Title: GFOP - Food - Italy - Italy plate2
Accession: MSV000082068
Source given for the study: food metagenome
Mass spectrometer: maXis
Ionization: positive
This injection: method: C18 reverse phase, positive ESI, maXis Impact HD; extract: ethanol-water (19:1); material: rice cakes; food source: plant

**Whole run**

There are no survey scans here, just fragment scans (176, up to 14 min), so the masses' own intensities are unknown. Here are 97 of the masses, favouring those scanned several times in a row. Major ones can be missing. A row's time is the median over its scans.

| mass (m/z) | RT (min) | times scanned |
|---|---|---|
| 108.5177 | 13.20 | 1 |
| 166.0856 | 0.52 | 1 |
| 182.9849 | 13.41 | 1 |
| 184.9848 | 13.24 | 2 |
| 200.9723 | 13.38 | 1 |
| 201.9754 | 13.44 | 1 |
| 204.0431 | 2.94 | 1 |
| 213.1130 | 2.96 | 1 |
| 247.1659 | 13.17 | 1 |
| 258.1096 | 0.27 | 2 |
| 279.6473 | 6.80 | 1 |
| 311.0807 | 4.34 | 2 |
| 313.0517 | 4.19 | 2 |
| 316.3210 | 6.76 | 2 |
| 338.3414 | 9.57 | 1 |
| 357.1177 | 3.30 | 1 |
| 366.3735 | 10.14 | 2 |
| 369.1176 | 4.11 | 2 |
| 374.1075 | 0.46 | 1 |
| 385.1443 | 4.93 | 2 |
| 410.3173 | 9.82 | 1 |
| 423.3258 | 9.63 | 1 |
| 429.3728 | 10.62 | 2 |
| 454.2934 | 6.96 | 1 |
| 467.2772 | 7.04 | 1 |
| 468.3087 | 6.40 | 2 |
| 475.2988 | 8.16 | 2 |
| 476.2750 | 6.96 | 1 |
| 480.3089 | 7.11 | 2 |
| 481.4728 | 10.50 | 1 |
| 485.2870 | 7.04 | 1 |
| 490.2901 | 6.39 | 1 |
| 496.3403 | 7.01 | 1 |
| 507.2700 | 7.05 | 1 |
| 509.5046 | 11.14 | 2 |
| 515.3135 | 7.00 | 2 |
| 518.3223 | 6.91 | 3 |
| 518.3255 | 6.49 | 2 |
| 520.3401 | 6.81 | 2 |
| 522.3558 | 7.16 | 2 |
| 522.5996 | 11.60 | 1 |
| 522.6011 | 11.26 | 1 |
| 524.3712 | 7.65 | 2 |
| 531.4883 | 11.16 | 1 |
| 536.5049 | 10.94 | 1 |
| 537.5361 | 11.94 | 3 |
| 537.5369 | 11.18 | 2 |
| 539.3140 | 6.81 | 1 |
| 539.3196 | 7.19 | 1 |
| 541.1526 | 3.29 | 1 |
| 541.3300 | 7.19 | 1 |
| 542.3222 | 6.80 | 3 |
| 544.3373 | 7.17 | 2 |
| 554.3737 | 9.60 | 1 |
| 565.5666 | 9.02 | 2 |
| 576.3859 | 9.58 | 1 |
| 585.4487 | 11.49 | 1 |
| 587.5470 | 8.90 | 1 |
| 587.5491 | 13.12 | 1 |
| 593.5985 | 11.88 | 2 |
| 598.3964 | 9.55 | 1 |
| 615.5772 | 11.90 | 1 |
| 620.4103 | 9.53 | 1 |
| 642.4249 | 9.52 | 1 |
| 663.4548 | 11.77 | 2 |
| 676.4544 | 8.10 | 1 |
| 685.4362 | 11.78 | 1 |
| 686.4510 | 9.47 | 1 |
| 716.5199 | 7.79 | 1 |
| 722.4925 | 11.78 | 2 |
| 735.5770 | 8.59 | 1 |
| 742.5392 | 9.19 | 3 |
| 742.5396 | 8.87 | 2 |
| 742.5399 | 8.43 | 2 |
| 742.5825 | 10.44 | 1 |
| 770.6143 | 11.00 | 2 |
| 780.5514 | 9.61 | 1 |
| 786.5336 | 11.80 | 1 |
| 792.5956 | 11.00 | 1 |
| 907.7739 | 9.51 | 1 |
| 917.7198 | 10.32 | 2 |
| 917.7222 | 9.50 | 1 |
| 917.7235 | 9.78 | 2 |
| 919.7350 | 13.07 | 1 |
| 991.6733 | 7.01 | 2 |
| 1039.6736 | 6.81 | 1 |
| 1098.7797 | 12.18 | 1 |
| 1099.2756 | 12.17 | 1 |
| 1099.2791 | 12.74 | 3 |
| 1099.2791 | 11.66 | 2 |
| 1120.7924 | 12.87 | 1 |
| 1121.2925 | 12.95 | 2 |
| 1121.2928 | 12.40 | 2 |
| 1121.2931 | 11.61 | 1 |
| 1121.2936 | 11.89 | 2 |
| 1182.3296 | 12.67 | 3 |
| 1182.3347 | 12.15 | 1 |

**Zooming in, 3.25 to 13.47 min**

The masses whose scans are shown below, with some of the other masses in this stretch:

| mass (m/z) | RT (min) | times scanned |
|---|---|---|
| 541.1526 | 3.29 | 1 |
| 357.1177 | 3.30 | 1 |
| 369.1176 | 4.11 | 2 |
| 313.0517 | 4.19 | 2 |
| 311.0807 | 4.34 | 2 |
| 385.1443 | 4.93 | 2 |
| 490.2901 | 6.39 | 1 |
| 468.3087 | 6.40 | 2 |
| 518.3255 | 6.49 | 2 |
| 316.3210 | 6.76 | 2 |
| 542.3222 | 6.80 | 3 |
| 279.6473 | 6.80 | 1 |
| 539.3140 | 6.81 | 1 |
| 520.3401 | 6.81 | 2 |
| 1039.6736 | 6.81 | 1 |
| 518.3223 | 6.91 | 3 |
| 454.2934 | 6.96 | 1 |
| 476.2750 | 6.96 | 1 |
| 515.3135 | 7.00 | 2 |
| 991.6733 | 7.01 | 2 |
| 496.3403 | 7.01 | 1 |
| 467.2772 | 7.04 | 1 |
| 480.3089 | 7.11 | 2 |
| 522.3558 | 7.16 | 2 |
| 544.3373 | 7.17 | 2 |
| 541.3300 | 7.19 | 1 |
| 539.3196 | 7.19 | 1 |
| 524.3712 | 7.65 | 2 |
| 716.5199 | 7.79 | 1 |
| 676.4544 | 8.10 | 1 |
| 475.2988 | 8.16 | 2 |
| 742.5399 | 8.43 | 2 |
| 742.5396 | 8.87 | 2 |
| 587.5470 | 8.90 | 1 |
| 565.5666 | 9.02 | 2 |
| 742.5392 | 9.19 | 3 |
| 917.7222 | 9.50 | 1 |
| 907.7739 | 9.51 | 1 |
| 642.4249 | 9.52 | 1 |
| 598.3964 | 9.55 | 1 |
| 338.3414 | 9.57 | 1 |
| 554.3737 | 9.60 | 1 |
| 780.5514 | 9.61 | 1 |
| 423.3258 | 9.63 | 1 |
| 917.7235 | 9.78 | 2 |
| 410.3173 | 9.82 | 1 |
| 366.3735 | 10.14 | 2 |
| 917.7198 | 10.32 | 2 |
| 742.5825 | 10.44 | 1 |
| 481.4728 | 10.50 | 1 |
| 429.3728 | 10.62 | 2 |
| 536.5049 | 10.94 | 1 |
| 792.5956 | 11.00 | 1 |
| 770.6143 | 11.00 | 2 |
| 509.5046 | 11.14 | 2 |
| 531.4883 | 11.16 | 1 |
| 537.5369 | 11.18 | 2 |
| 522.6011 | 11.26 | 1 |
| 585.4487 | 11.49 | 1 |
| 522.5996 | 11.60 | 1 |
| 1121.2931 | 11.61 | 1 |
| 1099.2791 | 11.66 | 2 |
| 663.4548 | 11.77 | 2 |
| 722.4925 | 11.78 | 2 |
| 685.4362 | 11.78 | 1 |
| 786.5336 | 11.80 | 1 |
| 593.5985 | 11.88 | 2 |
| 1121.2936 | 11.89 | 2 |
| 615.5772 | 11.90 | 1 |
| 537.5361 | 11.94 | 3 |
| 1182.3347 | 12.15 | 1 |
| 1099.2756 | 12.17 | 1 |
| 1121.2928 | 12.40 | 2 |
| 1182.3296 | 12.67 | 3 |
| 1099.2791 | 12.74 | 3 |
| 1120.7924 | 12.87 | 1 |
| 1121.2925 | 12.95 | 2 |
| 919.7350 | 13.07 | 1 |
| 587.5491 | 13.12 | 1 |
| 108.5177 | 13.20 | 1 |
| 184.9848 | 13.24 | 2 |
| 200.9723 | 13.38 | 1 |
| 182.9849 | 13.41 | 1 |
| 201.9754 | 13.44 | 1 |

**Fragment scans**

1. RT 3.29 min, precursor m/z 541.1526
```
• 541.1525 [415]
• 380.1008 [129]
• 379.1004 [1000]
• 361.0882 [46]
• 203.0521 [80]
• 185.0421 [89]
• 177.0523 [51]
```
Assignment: Likely formula C22H30O14 ([M+Na]+, ion C22H30NaO14+). Confidence 0.99. Class: Cinnamic acids and derivatives.
Ranked candidates for C22H30O14 [M+Na]+:
  Arillatose B, COc1cc(C=CC(=O)OCC2OC(OC3(CO)OC(CO)C(O)C3O)C(O)C(O)C2O)ccc1O: 0.17
  COc1cc(C=CC(=O)OCC2OC(CO)(OC3OC(CO)C(O)C(O)C3O)C(O)C2O)ccc1O: 0.06
  Sibiricose A5, COc1cc(C=CC(=O)OC2C(O)C(CO)OC2(CO)OC2OC(CO)C(O)C(O)C2O)ccc1O: 0.05
  other: 0.72
Assigned peaks:
  541.1525: C22H30NaO14+ (precursor)
  361.0882: C16H18NaO8+
  203.0521: C6H12NaO6+
  185.0421: C6H10NaO5+
  177.0523: C8H10NaO3+

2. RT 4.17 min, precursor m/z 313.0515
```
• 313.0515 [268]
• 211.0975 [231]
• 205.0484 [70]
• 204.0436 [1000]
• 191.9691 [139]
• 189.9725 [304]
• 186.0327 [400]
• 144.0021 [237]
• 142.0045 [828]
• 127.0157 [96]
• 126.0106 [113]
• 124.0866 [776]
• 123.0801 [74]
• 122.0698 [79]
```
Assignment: Tentatively Cc1cc(C)nc(NS(=O)(=O)c2ccc(N)c(Cl)c2)n1 (C12H13ClN4O2S, [M+H]+). Confidence 0.65. Class: Benzene and substituted derivatives.
Ranked candidates for C12H13ClN4O2S [M+H]+:
  Cc1cc(C)nc(NS(=O)(=O)c2ccc(N)c(Cl)c2)n1: 0.65
  Cc1cc(C)nc(NS(=O)(=O)c2ccc(N)cc2Cl)n1: 0.05
  other: 0.30
Assigned peaks:
  313.0515: C12H14ClN4O2S+ (precursor)
  211.0975: C12H11N4+
  204.0436: C11H9ClN2+•
  189.9725: C6H5ClNO2S+
  186.0327: C6H8N3O2S+
  142.0045: C6H5ClNO+
  124.0866: C6H10N3+
  123.0801: C8H11O+
  122.0698: C6H8N3+

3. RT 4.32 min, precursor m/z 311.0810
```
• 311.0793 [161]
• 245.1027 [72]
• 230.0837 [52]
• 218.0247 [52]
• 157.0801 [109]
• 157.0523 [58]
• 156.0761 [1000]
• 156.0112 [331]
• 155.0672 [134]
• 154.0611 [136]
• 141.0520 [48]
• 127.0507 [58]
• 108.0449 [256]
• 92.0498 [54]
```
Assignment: Likely Sulfadimethoxine, COc1cc(NS(=O)(=O)c2ccc(N)cc2)nc(OC)n1 (C12H14N4O4S, [M+H]+). Confidence 0.78. Class: Benzene and substituted derivatives.
Ranked candidates for C12H14N4O4S [M+H]+:
  Sulfadimethoxine, COc1cc(NS(=O)(=O)c2ccc(N)cc2)nc(OC)n1: 0.78
  sulphamoprine, COc1cc(OC)nc(NS(=O)(=O)c2ccc(N)cc2)n1: 0.09
  Sulfadoxine, COc1ncnc(NS(=O)(=O)c2ccc(N)cc2)c1OC: 0.05
  other: 0.08
Assigned peaks:
  311.0793: C12H15N4O4S+ (precursor)
  245.1027: C12H13N4O2+
  156.0761: C6H10N3O2+ (*Nc1cc(OC)nc(OC)n1)
  156.0112: C6H6NO2S+ (*S(=O)(=O)c1ccc(N)cc1)
  154.0611: C6H8N3O2+ (*Nc1cc(OC)nc(OC)n1)
  108.0449: C6H6NO+
  92.0498: C6H6N+ (*c1ccc(N)cc1)

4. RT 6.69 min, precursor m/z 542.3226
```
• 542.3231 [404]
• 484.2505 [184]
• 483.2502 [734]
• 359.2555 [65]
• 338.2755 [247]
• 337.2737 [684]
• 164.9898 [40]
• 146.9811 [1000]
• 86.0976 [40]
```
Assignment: Likely formula C26H50NO7P ([M+Na]+, ion C26H50NNaO7P+). Confidence 1.00. Class: Glycerophospholipids.
Assigned peaks:
  542.3231: C26H50NNaO7P+ (precursor)
  337.2737: C21H37O3+
  146.9811: C2H5NaO4P+

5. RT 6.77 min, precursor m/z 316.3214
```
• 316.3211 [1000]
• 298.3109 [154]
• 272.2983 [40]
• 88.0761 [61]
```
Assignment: Likely formula C19H41NO2 ([M+H]+, ion C19H42NO2+). Confidence 0.77.
Ranked candidates:
  2-amino-2-methyloctadecane-3,5-diol, CCCCCCCCCCCCCC(O)CC(O)C(C)(C)N as [M+H]+: 0.09
  2-(methylamino)octadecane-3,5-diol, CCCCCCCCCCCCCC(O)CC(O)C(C)NC as [M+H]+: 0.05
  FA 19:0, CCCCCCCCCCCCCCCCCCC(=O)O as [M+NH4]+: 0.05
  other: 0.81
Assigned peaks:
  316.3211: C19H42NO2+ (precursor)
  298.3109: C19H40NO+
  88.0761: C4H10NO+

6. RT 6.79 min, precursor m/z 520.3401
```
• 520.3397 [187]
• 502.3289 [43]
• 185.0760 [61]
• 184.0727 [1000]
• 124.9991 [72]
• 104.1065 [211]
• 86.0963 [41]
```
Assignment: Appears at about the same time as scan 4, and the two masses fit one molecule, C26H50NO7P, as [M+Na]+ there and [M+H]+ here. [M+H]+ of LPC 18:2, C26H50NO7P (rule-based lipid annotation). The chain is known only by its carbons and double bonds.
Assigned peaks:
  520.3397: C26H51NO7P+ (precursor)
  502.3289: C26H49NO6P+
  184.0727: C5H15NO4P+
  124.9991: C2H6O4P+
  104.1065: C5H14NO+
  86.0963: C5H12N+

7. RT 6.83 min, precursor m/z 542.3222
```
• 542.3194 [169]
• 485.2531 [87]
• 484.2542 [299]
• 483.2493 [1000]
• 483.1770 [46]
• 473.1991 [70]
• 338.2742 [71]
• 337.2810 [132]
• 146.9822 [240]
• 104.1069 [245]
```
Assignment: Comes out with scan 6, and together they fit one molecule, C26H50NO7P, as [M+H]+ there and [M+Na]+ here. So this ion is probably C26H50NNaO7P+.

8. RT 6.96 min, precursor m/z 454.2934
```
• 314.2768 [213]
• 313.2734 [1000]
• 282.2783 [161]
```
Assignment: Level 3: LPE 16:0 | C21H44NO7P | [M+H]+. Branching and the place of the chain on the backbone are not determined.
Assigned peaks:
  313.2734: C19H37O3+
  282.2783: C18H36NO+

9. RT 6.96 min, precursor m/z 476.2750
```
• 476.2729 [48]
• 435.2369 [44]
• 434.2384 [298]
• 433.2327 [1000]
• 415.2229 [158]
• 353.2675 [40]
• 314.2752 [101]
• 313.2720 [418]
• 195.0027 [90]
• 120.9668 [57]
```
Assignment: Elutes with scan 8, and the two masses fit one molecule, C21H44NO7P, as [M+H]+ there and [M+Na]+ here. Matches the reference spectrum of LPE 16:0: C21H44NO7P, ion [M+Na]+. Belongs to lysophosphatidylethanolamine.
Assigned peaks:
  476.2729: C21H44NNaO7P+ (precursor)
  433.2327: C19H39NaO7P+
  313.2720: C19H37O3+
  195.0027: C3H9NaO6P+

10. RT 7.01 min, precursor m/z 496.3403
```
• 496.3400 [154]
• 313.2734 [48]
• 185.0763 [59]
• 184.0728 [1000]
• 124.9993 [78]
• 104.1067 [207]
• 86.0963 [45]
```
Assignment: lysophosphatidylcholine; LPC 16:0; C24H50NO7P; [M+H]+.
Assigned peaks:
  496.3400: C24H51NO7P+ (precursor)
  313.2734: C19H37O3+
  184.0728: C5H15NO4P+
  124.9993: C2H6O4P+
  104.1067: C5H14NO+
  86.0963: C5H12N+

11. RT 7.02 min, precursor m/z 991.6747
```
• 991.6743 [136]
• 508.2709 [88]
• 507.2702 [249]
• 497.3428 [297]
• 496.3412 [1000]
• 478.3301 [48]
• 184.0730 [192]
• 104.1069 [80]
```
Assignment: Elutes with scan 10, and together they fit one molecule, C24H50NO7P, as [M+H]+ there and [2M+H]+ here. So this ion is probably C48H101N2O14P2+.
Assigned peaks:
  991.6743: C48H101N2O14P2+ (precursor)
  496.3412: C31H46NO4+
  184.0730: C5H15NO4P+
  104.1069: C5H14NO+

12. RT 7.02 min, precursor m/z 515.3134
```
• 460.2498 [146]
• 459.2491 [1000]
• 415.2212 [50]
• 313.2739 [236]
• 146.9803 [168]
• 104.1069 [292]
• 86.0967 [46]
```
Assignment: Losses from the precursor: C4H8 to 459.2491. Fragments with one fitting formula: 104.1069 C5H14NO+. Possible markers: 104.1069 (choline).

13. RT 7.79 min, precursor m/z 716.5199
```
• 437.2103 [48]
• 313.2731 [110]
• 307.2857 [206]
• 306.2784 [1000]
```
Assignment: [M+H]+ of C39H74NO8P; a weak lead is LNAPE 16:0/N-18:2, CCCCCC=CCC=CCCCCCCCC(=O)NCCOP(=O)(O)OCC(O)COC(=O)CCCCCCCCCCCCCCC or something close to it. Confidence 0.69. Class: Glycerophospholipids.
Assigned peaks:
  313.2731: C19H37O3+
  306.2784: C20H36NO+

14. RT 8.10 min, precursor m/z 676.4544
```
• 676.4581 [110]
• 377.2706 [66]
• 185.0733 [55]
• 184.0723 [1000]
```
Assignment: Probably PS O-29:2, C35H66NO9P, as [M+H]+. Confidence 0.86.
Assigned peaks:
  676.4581: C35H67NO9P+ (precursor)
  184.0723: C5H15NO4P+

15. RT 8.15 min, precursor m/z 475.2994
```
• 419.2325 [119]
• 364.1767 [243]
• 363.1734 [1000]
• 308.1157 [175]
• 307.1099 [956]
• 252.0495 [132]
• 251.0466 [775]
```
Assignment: Likely formula C28H43O4P ([M+H]+, ion C28H44O4P+). Confidence 0.90. Class: Organic phosphoric acids and derivatives.
Assigned peaks:
  419.2325: C24H36O4P+
  307.1099: C16H20O4P+
  251.0466: C12H12O4P+

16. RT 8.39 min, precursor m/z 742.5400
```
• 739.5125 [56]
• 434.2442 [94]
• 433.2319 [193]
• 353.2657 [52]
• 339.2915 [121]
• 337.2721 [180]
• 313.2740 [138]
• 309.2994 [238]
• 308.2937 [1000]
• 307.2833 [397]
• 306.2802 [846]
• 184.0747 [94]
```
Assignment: Tentative composition C41H77NO8P+. Confidence 0.68. Class: Glycerophospholipids.
Assigned peaks:
  433.2319: C21H38O7P+
  353.2657: C21H37O4+
  339.2915: C24H37N+•
  337.2721: C21H37O3+
  313.2740: C19H37O3+
  308.2937: C20H38NO+
  184.0747: C12H10NO+

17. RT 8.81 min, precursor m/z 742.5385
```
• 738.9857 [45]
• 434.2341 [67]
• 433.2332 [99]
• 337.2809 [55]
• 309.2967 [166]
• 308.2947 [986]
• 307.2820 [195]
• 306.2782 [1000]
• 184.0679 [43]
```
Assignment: Tentative composition C41H77NO8P+. Confidence 0.68. Class: Glycerophospholipids.
Assigned peaks:
  433.2332: C21H38O7P+
  308.2947: C20H38NO+
  306.2782: C20H36NO+

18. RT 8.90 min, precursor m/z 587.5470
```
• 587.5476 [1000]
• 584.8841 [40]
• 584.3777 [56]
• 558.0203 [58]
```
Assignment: Composition C36H72N2NaO2+; not identified further. Another ion of the same compound would help confirm this.

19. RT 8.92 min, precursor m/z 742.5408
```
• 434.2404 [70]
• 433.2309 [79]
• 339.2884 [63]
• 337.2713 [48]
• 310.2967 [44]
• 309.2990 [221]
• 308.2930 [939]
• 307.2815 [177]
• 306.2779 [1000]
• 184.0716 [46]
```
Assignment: Tentative composition C41H77NO8P+. Confidence 0.68. Class: Glycerophospholipids.
Assigned peaks:
  433.2309: C21H38O7P+
  339.2884: C21H39O3+
  337.2713: C21H37O3+
  308.2930: C20H38NO+
  306.2779: C20H36NO+
  184.0716: C5H15NO4P+

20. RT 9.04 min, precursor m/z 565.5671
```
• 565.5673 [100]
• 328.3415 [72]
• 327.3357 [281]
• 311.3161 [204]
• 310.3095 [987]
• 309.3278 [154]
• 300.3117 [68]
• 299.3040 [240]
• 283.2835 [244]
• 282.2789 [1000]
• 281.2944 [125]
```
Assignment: [M+H]+ of C36H72N2O2; probably N-[2-(hexadecanoylamino)ethyl]octadecanamide, CCCCCCCCCCCCCCCCCC(=O)NCCNC(=O)CCCCCCCCCCCCCCC or a near isomer. Confidence 0.73. Class: Fatty Acyls.
Assigned peaks:
  565.5673: C36H73N2O2+ (precursor)
  327.3357: C20H43N2O+
  310.3095: C20H40NO+
  299.3040: C18H39N2O+
  282.2789: C18H36NO+
  281.2944: C18H37N2+

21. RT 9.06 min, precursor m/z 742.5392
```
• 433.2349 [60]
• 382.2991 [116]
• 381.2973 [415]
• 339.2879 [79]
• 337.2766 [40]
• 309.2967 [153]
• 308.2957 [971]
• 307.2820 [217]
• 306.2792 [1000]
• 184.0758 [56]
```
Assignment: Tentative composition C41H77NO8P+.

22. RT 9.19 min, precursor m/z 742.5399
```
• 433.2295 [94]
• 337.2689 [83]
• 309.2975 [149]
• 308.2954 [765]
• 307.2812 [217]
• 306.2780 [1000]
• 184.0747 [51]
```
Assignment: Tentative composition C41H77NO8P+. Confidence 0.68. Class: Glycerophospholipids.
Assigned peaks:
  308.2954: C20H38NO+
  306.2780: C20H36NO+
  184.0747: C12H10NO+

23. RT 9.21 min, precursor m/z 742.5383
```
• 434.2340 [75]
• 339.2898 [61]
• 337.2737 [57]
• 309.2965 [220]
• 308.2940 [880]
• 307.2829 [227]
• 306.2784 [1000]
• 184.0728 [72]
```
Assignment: Tentative composition C41H77NO8P+. Confidence 0.68. Class: Glycerophospholipids.
Assigned peaks:
  339.2898: C21H39O3+
  337.2737: C21H37O3+
  308.2940: C20H38NO+
  306.2784: C20H36NO+
  184.0728: C5H15NO4P+

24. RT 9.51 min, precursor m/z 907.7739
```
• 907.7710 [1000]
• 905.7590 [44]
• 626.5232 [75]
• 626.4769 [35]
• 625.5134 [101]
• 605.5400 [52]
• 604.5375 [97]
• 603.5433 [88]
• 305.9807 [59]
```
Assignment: Tentative composition C57H104NaO6+.
Assigned peaks:
  907.7710: C57H104NaO6+ (precursor)
  603.5433: C41H72NaO+

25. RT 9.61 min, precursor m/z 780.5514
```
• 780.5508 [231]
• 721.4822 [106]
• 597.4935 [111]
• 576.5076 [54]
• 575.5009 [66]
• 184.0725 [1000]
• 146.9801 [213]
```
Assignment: Tentative composition C42H80NNaO8P+. Confidence 0.62. Class: Glycerophospholipids.

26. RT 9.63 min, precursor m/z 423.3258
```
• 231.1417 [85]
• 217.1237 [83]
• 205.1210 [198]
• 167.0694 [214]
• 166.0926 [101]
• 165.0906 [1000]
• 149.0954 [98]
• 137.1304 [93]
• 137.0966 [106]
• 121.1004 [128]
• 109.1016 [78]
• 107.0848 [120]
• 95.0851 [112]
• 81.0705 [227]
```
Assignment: Tentative composition C29H43O2+. Confidence 0.69. Class: Prenol lipids.
Ranked candidates:
  Vatiquinone, CC(C)=CCCC(C)=CCCC(C)=CCCC(C)(O)CCC1=C(C)C(=O)C(C)=C(C)C1=O as [M+H-H2O]+: 0.07
  CC(C=CC1C(C)CCCC1(C)C)=CC=CC1(C)CCc2c(C)c(O)c(C)c(C)c2O1 as [M+H]+: 0.06
  CC(C)=CCCC(C)=CCCC(C)=CC=CC1(C)CCc2c(C)c(O)c(C)c(C)c2O1 as [M+H]+ (in silico): 0.04
  other: 0.83
Assigned peaks:
  205.1210: C13H17O2+
  165.0906: C10H13O2+
  149.0954: C10H13O+
  121.1004: C9H13+
  109.1016: C8H13+
  107.0848: C8H11+
  95.0851: C7H11+
  81.0705: C6H9+

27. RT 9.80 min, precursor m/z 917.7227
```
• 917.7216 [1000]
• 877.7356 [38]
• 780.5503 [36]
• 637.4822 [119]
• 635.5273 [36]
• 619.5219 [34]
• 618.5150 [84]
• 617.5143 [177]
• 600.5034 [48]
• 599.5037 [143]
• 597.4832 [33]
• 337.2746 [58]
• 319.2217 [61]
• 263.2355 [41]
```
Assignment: No confident match or formula.

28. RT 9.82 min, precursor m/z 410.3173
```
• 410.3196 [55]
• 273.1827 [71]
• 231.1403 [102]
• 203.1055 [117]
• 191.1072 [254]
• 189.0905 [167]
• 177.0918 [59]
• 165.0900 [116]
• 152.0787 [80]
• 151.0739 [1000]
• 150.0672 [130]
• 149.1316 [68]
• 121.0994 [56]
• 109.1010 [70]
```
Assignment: Fragments with one fitting formula: 149.1316 C11H17+, 109.1010 C8H13+.

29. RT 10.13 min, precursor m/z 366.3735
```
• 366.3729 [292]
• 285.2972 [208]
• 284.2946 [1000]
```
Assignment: [M+H]+ of C24H47NO; probably N-cyclohexyloctadecanamide, CCCCCCCCCCCCCCCCCC(=O)NC1CCCCC1 or a near isomer. Confidence 0.78. Class: Fatty Acyls.
Assigned peaks:
  366.3729: C24H48NO+ (precursor)
  284.2946: C18H38NO+

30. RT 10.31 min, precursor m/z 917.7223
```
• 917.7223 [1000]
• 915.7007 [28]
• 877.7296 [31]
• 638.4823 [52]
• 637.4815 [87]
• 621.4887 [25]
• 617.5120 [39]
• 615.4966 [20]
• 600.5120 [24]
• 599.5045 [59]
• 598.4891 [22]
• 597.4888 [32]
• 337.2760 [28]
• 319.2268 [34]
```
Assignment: Tentative composition C57H98NaO7+.
Assigned peaks:
  917.7223: C57H98NaO7+ (precursor)
  877.7296: C57H97O6+
  638.4823: C39H67NaO5+•
  621.4887: C41H65O4+
  600.5120: C39H68O4+•
  599.5045: C39H67O4+
  598.4891: C37H67NaO4+•
  597.4888: C39H65O4+
  319.2268: C20H31O3+

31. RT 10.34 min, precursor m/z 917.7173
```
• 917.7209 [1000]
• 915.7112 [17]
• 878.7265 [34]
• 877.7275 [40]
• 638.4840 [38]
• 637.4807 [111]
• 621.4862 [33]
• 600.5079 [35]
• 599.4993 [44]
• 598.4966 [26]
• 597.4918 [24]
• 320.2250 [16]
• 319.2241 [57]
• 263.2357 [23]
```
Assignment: Tentative composition C57H98NaO7+.
Assigned peaks:
  917.7209: C57H98NaO7+ (precursor)
  598.4966: C39H66O4+•
  263.2357: C18H31O+

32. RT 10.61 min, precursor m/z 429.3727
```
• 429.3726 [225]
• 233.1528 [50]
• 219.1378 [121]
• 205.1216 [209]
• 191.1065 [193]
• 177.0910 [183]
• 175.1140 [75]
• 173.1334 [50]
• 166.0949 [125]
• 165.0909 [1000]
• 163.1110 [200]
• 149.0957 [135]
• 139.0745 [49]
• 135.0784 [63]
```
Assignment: Likely formula C29H48O2 ([M+H]+, ion C29H49O2+). Confidence 0.72.
Assigned peaks:
  429.3726: C29H49O2+ (precursor)
  233.1528: C15H21O2+
  219.1378: C14H19O2+
  205.1216: C13H17O2+
  191.1065: C12H15O2+
  177.0910: C11H13O2+
  165.0909: C10H13O2+
  163.1110: C11H15O+
  149.0957: C10H13O+
  139.0745: C8H11O2+

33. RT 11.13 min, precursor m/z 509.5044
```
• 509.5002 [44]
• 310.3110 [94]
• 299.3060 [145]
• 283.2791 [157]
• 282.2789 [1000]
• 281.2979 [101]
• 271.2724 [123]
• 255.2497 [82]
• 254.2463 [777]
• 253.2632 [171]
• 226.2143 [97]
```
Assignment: [M+H]+ of C32H64N2O2; a weak lead is N-[2-(tetradecanoylamino)ethyl]hexadecanamide, CCCCCCCCCCCCCCCC(=O)NCCNC(=O)CCCCCCCCCCCCC or something close to it. Confidence 0.50. Class: Fatty Acyls.
Assigned peaks:
  509.5002: C32H65N2O2+ (precursor)
  310.3110: C20H40NO+
  299.3060: C18H39N2O+
  282.2789: C18H36NO+
  271.2724: C16H35N2O+
  254.2463: C16H32NO+
  253.2632: C16H33N2+

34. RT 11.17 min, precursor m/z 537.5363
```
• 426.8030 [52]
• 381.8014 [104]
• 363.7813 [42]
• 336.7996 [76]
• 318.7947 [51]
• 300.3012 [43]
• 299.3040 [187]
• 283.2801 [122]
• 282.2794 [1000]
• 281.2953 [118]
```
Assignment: [M+H]+ of C34H68N2O2; a weak lead is N-[2-(hexadecanoylamino)ethyl]hexadecanamide, CCCCCCCCCCCCCCCC(=O)NCCNC(=O)CCCCCCCCCCCCCCC or something close to it. Confidence 0.66. Class: Fatty Acyls.
Assigned peaks:
  299.3040: C18H39N2O+
  282.2794: C18H36NO+
  281.2953: C18H37N2+

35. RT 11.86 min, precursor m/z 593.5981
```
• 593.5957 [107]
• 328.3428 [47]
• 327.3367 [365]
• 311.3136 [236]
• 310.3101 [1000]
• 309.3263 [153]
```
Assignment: [M+H]+ of C38H76N2O2; probably CCCCCCCCCCCCCCCCCC(=O)NCCNC(=O)CCCCCCCCCCCCCCCCC or a near isomer. Confidence 0.75.
Assigned peaks:
  593.5957: C38H77N2O2+ (precursor)
  327.3367: C20H43N2O+
  310.3101: C20H40NO+
  309.3263: C20H41N2+

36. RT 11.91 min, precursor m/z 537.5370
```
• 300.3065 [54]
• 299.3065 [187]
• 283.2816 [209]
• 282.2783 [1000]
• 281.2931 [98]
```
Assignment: [M+H]+ of C34H68N2O2; a weak lead is N-[2-(hexadecanoylamino)ethyl]hexadecanamide, CCCCCCCCCCCCCCCC(=O)NCCNC(=O)CCCCCCCCCCCCCCC or something close to it. Confidence 0.68. Class: Fatty Acyls.
Assigned peaks:
  282.2783: C18H36NO+
  281.2931: C18H37N2+

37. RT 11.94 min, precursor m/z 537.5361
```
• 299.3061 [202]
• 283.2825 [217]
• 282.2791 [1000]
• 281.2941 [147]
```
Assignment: [M+H]+ of C34H68N2O2; a weak lead is N-[2-(hexadecanoylamino)ethyl]hexadecanamide, CCCCCCCCCCCCCCCC(=O)NCCNC(=O)CCCCCCCCCCCCCCC or something close to it. Confidence 0.68. Class: Fatty Acyls.
Assigned peaks:
  299.3061: C18H39N2O+
  282.2791: C18H36NO+
  281.2941: C18H37N2+

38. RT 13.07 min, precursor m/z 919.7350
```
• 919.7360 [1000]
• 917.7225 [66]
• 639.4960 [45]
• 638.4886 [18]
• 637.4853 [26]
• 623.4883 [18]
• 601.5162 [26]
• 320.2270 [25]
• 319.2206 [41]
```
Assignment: Tentative composition C57H100NaO7+.

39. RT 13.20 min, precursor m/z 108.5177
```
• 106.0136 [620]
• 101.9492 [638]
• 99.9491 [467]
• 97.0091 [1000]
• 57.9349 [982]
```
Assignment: Reads as inorganic or metal-containing ion. Confidence 0.80.

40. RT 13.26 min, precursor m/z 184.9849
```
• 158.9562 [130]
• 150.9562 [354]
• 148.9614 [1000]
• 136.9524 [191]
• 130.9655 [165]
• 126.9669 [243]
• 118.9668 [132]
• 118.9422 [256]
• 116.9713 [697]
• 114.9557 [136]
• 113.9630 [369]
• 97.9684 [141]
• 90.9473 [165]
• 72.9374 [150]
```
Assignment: Reads as inorganic or metal-containing ion. Confidence 0.80.

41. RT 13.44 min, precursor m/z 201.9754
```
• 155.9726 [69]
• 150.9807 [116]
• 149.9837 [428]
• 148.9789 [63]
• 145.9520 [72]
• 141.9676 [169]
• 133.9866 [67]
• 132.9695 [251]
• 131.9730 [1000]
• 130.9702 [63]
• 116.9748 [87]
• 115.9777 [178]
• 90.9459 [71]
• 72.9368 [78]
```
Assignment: Reads as inorganic or metal-containing ion. Confidence 0.65.

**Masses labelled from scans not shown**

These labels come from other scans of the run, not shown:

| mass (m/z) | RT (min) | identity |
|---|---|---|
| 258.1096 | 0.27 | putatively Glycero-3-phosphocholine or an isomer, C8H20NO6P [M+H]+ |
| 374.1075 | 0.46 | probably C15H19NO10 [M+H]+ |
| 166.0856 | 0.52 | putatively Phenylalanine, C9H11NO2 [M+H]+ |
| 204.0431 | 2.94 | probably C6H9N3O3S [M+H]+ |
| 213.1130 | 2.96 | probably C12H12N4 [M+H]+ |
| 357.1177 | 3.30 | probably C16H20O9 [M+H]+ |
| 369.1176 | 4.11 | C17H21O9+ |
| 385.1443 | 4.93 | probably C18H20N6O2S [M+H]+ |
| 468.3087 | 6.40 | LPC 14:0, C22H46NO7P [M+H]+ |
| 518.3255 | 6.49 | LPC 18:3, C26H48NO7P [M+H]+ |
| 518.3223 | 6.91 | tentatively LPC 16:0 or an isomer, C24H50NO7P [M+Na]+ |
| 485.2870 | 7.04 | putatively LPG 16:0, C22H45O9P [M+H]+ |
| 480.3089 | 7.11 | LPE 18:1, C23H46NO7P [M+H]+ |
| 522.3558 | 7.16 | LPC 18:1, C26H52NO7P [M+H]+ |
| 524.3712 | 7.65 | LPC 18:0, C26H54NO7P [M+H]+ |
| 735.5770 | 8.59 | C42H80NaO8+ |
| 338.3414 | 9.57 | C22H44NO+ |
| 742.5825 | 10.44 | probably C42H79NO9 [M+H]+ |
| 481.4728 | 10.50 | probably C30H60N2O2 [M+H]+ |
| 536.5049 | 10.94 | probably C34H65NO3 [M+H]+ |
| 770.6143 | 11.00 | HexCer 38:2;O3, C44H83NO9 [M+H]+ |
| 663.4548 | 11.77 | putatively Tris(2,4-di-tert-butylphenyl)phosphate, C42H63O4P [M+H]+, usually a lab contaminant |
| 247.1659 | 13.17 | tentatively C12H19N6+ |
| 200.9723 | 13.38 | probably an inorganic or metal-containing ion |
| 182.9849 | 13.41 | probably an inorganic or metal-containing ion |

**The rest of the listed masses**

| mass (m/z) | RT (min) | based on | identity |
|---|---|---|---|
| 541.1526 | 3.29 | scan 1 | probably C22H30O14 [M+Na]+ |
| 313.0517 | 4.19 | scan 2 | tentatively Cc1cc(C)nc(NS(=O)(=O)c2ccc(N)c(Cl)c2)n1, C12H13ClN4O2S [M+H]+, often an added standard |
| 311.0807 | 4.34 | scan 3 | likely Sulfadimethoxine, C12H14N4O4S [M+H]+, often an added standard |
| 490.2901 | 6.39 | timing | probably [M+Na]+ of the molecule that gives 468.3087 (LPC 14:0) |
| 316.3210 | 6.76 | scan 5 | probably C19H41NO2 [M+H]+ |
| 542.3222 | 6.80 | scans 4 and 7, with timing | probably [M+Na]+ of the molecule that gives 520.3401 (LPC 18:2) |
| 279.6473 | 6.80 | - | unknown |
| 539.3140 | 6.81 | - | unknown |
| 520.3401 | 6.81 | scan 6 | LPC 18:2, C26H50NO7P [M+H]+ |
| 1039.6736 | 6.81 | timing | probably [2M+H]+ of the molecule that gives 520.3401 (LPC 18:2) |
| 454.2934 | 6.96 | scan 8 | LPE 16:0, C21H44NO7P [M+H]+ |
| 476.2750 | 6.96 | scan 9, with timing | probably [M+Na]+ of the molecule that gives 454.2934 (LPE 16:0) |
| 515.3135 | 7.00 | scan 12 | unknown |
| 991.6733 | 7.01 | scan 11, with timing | probably [2M+H]+ of the molecule that gives 496.3403 (LPC 16:0) |
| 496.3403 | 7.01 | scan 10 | LPC 16:0, C24H50NO7P [M+H]+ |
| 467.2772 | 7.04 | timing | probably [M+H-H2O]+ of the molecule that gives 485.2870 (putatively LPG 16:0) |
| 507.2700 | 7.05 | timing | probably [M+Na]+ of the molecule that gives 485.2870 (putatively LPG 16:0) |
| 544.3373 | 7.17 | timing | probably [M+Na]+ of the molecule that gives 522.3558 (LPC 18:1) |
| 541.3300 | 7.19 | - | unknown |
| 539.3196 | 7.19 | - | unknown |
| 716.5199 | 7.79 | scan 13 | tentatively LNAPE 16:0/N-18:2 or an isomer, C39H74NO8P [M+H]+ |
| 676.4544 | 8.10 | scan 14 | likely PS O-29:2, C35H66NO9P [M+H]+ |
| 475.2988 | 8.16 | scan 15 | probably C28H43O4P [M+H]+ |
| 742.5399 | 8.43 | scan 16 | tentatively C41H77NO8P+ |
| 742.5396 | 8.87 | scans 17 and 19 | tentatively C41H77NO8P+ |
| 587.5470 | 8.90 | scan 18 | probably C36H72N2NaO2+ |
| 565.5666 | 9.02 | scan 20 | likely N-[2-(hexadecanoylamino)ethyl]octadecanamide or an isomer, C36H72N2O2 [M+H]+, usually a lab contaminant |
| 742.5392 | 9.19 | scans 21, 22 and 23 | tentatively C41H77NO8P+ |
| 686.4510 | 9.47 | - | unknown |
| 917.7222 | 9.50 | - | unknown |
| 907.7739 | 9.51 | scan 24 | tentatively C57H104NaO6+ |
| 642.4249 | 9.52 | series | probably a PEG-type polymer or detergent, in a series 44.026 Da apart in neutral mass |
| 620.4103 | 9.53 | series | probably a PEG-type polymer or detergent, in a series 44.026 Da apart in neutral mass |
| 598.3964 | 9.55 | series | probably a PEG-type polymer or detergent, in a series 44.026 Da apart in neutral mass |
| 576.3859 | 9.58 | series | probably a PEG-type polymer or detergent, in a series 44.026 Da apart in neutral mass |
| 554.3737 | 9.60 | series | probably a PEG-type polymer or detergent, in a series 44.026 Da apart in neutral mass |
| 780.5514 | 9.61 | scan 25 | tentatively C42H80NNaO8P+ |
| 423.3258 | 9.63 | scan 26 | tentatively C29H43O2+ |
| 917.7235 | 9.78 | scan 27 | unknown |
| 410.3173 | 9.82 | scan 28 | unknown |
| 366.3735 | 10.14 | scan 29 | likely N-cyclohexyloctadecanamide or an isomer, C24H47NO [M+H]+, usually a lab contaminant |
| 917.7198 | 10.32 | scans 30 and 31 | tentatively C57H98NaO7+ |
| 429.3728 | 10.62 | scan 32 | probably C29H48O2 [M+H]+ |
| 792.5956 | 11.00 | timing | probably [M+Na]+ of the molecule that gives 770.6143 (HexCer 38:2;O3) |
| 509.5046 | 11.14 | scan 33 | tentatively N-[2-(tetradecanoylamino)ethyl]hexadecanamide or an isomer, C32H64N2O2 [M+H]+, usually a lab contaminant |
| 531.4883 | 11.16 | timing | probably [M+Na]+ of the molecule that gives 509.5046 (C32H64N2O2), usually a lab contaminant |
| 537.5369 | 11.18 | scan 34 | tentatively N-[2-(hexadecanoylamino)ethyl]hexadecanamide or an isomer, C34H68N2O2 [M+H]+, usually a lab contaminant |
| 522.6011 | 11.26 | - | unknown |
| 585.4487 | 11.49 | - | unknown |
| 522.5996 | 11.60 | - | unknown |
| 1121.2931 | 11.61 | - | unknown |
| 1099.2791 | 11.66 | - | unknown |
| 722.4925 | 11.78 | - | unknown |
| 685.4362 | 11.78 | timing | probably [M+Na]+ of the molecule that gives 663.4548 (putatively Tris(2,4-di-tert-butylphenyl)phosphate), usually a lab contaminant |
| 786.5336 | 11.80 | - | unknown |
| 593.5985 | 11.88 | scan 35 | likely CCCCCCCCCCCCCCCCCC(=O)NCCNC(=O)CCCCCCCCCCCCCCCCC or an isomer, C38H76N2O2 [M+H]+, usually a lab contaminant |
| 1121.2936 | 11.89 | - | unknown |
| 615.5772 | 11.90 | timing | probably [M+Na]+ of the molecule that gives 593.5985 (C38H76N2O2), usually a lab contaminant |
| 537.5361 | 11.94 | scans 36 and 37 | tentatively N-[2-(hexadecanoylamino)ethyl]hexadecanamide or an isomer, C34H68N2O2 [M+H]+, usually a lab contaminant |
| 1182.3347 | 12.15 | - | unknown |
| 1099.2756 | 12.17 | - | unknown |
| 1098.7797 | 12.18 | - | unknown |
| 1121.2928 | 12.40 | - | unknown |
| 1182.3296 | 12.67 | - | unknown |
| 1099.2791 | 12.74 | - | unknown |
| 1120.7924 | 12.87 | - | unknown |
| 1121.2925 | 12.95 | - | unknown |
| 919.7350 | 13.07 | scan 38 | tentatively C57H100NaO7+ |
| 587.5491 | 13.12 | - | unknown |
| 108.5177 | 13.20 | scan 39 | probably an inorganic or metal-containing ion |
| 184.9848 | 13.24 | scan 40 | probably an inorganic or metal-containing ion |
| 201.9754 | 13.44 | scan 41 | probably an inorganic or metal-containing ion |

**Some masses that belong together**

- At 6.40 min, 2 masses probably come from one molecule, LPC 14:0 (C22H46NO7P): 468.3087 [M+H]+ and 490.2901 [M+Na]+.
- At 6.81 min, 3 masses probably come from one molecule, LPC 18:2 (C26H50NO7P): 520.3401 [M+H]+, 542.3222 [M+Na]+ and 1039.6736 [2M+H]+.
- At 6.96 min, 2 masses probably come from one molecule, LPE 16:0 (C21H44NO7P): 454.2934 [M+H]+ and 476.2750 [M+Na]+.
- At 7.01 min, 2 masses probably come from one molecule, LPC 16:0 (C24H50NO7P): 496.3403 [M+H]+ and 991.6733 [2M+H]+.
- At 7.04 min, 3 masses probably come from one molecule, putatively LPG 16:0 (C22H45O9P): 485.2870 [M+H]+, 507.2700 [M+Na]+ and 467.2772 [M+H-H2O]+.
- At 7.16 min, 2 masses probably come from one molecule, LPC 18:1 (C26H52NO7P): 522.3558 [M+H]+ and 544.3373 [M+Na]+.
- At 11.00 min, 2 masses probably come from one molecule, HexCer 38:2;O3 (C44H83NO9): 770.6143 [M+H]+ and 792.5956 [M+Na]+.
- At 11.14 min, 2 masses probably come from one molecule, tentatively N-[2-(tetradecanoylamino)ethyl]hexadecanamide or an isomer (C32H64N2O2), usually a lab contaminant: 509.5046 [M+H]+ and 531.4883 [M+Na]+.
- At 11.77 min, 2 masses probably come from one molecule, putatively Tris(2,4-di-tert-butylphenyl)phosphate (C42H63O4P), usually a lab contaminant: 663.4548 [M+H]+ and 685.4362 [M+Na]+.
- At 11.88 min, 2 masses probably come from one molecule, likely CCCCCCCCCCCCCCCCCC(=O)NCCNC(=O)CCCCCCCCCCCCCCCCC or an isomer (C38H76N2O2), usually a lab contaminant: 593.5985 [M+H]+ and 615.5772 [M+Na]+.